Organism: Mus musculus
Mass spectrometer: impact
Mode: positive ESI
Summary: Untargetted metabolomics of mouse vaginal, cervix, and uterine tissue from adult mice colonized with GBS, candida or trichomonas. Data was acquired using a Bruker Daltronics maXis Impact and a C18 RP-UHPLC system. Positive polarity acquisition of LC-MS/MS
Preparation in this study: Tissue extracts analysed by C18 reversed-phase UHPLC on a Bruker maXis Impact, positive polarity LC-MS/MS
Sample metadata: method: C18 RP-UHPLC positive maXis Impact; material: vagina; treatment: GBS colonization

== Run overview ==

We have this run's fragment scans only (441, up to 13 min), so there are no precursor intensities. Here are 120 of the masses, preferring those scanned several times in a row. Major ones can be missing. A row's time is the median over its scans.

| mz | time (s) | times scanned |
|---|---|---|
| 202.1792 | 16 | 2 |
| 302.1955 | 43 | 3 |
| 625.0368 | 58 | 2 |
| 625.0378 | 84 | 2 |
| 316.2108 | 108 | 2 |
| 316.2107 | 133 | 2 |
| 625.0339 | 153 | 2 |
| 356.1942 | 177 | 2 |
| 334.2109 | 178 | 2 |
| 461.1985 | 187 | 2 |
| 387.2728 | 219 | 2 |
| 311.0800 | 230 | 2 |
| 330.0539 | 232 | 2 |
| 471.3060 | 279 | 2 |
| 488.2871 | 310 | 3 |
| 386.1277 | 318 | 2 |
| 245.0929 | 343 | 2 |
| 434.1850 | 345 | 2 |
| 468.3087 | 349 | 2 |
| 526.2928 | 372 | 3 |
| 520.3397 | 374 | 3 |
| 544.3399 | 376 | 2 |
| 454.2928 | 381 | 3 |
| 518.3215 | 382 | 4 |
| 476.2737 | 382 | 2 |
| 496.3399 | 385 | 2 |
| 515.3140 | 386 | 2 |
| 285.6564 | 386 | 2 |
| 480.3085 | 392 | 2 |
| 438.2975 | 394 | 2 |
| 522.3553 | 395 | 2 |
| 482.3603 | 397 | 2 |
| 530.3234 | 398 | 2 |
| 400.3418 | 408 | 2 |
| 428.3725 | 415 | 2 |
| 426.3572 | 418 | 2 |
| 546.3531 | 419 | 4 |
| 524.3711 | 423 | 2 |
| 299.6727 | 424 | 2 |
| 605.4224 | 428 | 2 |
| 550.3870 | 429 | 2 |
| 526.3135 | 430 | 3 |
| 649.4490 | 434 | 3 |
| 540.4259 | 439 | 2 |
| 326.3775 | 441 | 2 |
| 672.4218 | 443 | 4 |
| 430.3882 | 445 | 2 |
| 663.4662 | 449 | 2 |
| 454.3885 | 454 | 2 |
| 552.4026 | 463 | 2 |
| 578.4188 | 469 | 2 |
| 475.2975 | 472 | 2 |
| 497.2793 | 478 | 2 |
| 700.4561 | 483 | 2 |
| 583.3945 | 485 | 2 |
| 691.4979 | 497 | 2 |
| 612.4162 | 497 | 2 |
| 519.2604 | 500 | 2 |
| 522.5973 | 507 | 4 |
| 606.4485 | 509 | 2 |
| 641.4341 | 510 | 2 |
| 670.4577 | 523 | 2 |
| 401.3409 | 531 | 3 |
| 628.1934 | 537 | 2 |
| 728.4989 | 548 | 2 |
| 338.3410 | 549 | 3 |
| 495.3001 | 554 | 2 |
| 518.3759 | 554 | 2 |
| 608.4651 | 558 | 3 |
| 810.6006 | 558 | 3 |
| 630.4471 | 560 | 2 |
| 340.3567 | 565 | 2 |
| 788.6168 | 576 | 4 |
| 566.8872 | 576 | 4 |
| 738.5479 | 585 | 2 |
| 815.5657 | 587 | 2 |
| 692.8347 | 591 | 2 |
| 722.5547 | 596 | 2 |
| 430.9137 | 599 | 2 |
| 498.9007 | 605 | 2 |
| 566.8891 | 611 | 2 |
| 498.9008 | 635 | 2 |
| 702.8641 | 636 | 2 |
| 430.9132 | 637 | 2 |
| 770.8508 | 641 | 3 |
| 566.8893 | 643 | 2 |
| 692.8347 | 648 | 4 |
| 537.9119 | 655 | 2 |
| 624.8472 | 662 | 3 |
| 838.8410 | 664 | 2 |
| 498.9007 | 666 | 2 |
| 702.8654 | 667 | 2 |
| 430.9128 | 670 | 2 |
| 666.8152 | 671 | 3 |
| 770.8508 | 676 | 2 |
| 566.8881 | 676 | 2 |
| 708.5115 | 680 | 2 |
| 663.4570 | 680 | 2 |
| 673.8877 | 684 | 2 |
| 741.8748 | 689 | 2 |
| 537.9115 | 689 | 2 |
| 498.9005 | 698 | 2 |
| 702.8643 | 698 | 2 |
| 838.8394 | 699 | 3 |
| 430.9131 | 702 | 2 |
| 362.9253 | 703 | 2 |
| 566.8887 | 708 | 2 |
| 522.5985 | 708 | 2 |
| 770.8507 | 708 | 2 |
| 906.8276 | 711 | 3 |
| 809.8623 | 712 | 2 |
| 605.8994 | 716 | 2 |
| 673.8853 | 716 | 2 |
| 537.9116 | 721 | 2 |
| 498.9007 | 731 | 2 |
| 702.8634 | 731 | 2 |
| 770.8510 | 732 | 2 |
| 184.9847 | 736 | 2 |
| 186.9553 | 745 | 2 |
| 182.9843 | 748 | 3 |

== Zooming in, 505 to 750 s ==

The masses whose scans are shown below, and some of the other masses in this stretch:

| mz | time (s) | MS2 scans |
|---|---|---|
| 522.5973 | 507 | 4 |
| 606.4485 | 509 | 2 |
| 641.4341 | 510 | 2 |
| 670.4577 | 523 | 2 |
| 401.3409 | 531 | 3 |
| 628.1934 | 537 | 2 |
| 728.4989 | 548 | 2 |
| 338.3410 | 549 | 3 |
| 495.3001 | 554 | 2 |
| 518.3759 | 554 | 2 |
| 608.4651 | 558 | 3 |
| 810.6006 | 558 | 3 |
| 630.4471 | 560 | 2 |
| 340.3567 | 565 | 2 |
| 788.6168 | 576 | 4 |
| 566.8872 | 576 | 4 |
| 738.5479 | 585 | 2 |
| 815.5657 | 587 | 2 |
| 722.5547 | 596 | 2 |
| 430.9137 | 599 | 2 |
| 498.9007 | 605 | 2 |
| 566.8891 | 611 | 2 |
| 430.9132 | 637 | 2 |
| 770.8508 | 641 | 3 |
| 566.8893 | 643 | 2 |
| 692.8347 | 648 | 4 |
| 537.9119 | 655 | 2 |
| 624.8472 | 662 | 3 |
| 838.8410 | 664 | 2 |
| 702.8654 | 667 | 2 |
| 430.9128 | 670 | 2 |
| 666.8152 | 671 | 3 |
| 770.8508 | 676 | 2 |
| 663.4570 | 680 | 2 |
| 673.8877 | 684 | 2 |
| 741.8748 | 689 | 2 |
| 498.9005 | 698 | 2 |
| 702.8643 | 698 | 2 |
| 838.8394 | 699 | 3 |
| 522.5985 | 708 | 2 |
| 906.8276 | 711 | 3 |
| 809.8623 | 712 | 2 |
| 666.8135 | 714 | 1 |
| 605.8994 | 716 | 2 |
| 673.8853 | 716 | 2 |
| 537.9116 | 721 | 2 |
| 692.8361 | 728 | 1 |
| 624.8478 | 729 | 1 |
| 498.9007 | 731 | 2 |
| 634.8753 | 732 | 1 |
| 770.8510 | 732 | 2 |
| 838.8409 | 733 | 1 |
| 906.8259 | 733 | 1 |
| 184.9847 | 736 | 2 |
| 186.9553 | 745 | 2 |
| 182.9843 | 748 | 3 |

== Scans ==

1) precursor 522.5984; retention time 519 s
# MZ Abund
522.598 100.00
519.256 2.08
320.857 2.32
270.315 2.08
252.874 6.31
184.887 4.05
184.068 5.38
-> The ion is C36H76N+. A better scan would help confirm this.

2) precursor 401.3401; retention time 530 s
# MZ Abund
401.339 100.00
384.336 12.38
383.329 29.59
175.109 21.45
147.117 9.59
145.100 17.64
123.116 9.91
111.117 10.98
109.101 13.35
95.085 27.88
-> C27H45O2+; most likely C27H44O2 as [M+H]+. No structure assigned.

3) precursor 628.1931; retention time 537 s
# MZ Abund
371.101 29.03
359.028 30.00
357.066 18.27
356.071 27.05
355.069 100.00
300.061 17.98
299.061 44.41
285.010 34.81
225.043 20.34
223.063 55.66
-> Likely siloxane background ion.

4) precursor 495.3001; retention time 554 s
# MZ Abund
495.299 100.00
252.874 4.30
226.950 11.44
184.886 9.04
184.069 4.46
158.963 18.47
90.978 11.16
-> The ion is C29H45NaO3P+. This ion alone may not settle the call.

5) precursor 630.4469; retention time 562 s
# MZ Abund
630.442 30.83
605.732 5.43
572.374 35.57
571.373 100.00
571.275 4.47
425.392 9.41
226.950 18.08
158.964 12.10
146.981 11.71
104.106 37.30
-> A weak lead: LPC 24:0, C32H66NO7P, [M+Na]+. A better scan would help confirm this.
Peak assignments:
- 104.106 C5H14NO+
- 146.981 C2H5NaO4P+
- 571.373 C29H57NaO7P+ (C3H9N lost)
- 630.442 precursor

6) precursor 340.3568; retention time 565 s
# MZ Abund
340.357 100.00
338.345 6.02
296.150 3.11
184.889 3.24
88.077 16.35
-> The ion is C22H46NO+. A better scan would help confirm this.

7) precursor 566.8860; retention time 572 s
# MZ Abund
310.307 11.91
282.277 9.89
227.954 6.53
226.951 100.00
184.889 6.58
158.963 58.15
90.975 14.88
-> Likely salt cluster ion.

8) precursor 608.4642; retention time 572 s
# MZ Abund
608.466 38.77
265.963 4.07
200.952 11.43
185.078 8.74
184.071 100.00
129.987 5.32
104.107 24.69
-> Appears at about the same time as scan 5, and the two masses fit one molecule, C32H66NO7P, as [M+Na]+ there and [M+H]+ here. So this ion is probably C32H67NO7P+.

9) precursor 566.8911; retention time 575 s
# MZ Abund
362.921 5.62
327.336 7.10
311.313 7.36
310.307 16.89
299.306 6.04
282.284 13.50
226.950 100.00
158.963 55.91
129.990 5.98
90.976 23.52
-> Likely salt cluster ion.

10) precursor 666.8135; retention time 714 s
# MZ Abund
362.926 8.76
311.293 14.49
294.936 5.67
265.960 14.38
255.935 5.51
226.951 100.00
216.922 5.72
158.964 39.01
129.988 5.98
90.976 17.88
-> Likely inorganic or metal-containing ion.

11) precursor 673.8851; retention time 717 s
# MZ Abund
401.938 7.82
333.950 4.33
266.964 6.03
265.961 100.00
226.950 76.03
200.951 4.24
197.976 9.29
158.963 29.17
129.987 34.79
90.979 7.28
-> Likely inorganic or metal-containing ion.

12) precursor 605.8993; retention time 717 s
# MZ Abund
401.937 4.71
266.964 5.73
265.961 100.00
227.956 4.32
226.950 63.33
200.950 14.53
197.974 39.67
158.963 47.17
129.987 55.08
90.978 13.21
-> Likely inorganic or metal-containing ion.

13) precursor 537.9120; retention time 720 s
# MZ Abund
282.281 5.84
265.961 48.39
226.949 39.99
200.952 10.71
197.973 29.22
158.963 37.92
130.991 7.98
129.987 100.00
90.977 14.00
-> Likely inorganic or metal-containing ion.

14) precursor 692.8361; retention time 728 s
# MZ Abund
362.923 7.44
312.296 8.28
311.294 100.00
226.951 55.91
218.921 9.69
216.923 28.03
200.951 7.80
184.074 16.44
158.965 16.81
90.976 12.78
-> Likely inorganic or metal-containing ion. A better scan would help confirm this.

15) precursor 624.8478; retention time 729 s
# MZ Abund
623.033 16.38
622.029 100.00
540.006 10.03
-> Likely inorganic or metal-containing ion. A better scan would help confirm this.

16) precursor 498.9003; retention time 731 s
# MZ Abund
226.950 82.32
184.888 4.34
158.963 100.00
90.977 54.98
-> Likely salt cluster ion.

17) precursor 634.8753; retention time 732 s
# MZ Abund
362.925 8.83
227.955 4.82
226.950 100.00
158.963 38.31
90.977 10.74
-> Likely salt cluster ion.

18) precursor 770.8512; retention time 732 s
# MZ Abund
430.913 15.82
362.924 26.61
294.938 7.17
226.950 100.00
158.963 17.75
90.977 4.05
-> Likely salt cluster ion. A better scan would help confirm this.

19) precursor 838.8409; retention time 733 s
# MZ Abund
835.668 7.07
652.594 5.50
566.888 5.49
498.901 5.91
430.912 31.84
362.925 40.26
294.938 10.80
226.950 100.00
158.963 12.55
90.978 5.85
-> Likely salt cluster ion.

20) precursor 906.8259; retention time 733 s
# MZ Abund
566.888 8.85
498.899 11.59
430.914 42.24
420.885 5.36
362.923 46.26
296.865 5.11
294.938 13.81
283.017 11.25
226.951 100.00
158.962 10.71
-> Likely salt cluster ion.

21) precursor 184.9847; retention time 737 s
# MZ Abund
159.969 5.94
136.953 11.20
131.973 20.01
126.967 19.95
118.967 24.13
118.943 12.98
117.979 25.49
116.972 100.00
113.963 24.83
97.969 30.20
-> Likely inorganic or metal-containing ion.

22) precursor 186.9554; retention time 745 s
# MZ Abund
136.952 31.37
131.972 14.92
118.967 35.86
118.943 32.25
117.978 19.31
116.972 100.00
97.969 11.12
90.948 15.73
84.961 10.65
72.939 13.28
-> Likely inorganic or metal-containing ion.

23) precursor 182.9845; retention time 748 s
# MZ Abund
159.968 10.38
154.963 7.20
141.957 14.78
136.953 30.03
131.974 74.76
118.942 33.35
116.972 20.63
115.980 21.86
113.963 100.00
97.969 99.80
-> Likely inorganic or metal-containing ion.

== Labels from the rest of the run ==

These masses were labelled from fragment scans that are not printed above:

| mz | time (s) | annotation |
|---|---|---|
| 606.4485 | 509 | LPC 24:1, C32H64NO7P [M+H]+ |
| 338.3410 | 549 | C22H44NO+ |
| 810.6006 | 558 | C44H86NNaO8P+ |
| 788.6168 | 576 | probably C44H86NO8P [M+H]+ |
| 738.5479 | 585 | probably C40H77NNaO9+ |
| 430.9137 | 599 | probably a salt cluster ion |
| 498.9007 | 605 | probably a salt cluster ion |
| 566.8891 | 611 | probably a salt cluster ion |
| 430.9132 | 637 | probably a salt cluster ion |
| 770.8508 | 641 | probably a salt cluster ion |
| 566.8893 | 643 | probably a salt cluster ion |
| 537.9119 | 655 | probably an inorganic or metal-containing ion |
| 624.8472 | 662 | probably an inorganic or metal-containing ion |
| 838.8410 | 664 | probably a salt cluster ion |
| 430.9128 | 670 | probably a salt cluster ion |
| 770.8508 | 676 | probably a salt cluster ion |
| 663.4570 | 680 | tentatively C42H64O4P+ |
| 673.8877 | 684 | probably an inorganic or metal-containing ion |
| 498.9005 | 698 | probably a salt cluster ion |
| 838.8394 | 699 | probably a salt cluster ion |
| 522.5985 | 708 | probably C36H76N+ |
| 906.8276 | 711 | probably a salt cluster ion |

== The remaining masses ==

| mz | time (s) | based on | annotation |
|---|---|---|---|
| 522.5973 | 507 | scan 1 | probably C36H76N+ |
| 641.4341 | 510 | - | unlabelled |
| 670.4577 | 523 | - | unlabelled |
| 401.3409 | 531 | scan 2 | probably C27H44O2 [M+H]+ |
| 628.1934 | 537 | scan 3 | probably a siloxane background ion |
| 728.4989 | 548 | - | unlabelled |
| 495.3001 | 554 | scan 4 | probably C29H45NaO3P+ |
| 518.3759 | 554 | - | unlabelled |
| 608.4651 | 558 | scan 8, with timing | probably [M+H]+ of the molecule that gives 630.4471 (tentatively LPC 24:0) |
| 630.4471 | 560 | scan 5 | tentatively LPC 24:0, C32H66NO7P [M+Na]+ |
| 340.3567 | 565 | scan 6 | probably C22H46NO+ |
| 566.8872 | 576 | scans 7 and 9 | probably a salt cluster ion |
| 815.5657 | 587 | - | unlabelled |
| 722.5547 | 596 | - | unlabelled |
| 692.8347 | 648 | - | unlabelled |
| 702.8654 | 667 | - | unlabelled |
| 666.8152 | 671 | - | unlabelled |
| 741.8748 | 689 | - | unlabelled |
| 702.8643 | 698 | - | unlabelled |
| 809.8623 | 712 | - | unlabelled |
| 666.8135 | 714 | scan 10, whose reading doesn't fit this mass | unlabelled |
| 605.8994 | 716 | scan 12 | probably an inorganic or metal-containing ion |
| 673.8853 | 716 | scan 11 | probably an inorganic or metal-containing ion |
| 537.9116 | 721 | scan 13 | probably an inorganic or metal-containing ion |
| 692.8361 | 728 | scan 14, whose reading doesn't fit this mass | unlabelled |
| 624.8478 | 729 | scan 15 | probably an inorganic or metal-containing ion |
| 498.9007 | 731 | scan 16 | probably a salt cluster ion |
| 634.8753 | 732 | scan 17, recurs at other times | probably a salt cluster ion (perhaps background, or a peak's tail) |
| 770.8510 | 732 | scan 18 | probably a salt cluster ion |
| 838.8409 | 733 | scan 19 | probably a salt cluster ion |
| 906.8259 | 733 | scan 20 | probably a salt cluster ion |
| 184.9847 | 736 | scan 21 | probably an inorganic or metal-containing ion |
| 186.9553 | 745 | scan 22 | probably an inorganic or metal-containing ion |
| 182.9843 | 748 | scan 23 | probably an inorganic or metal-containing ion |

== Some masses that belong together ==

- At 560 s, 2 masses probably come from one molecule, tentatively LPC 24:0 (C32H66NO7P): 630.4471 [M+Na]+ and 608.4651 [M+H]+.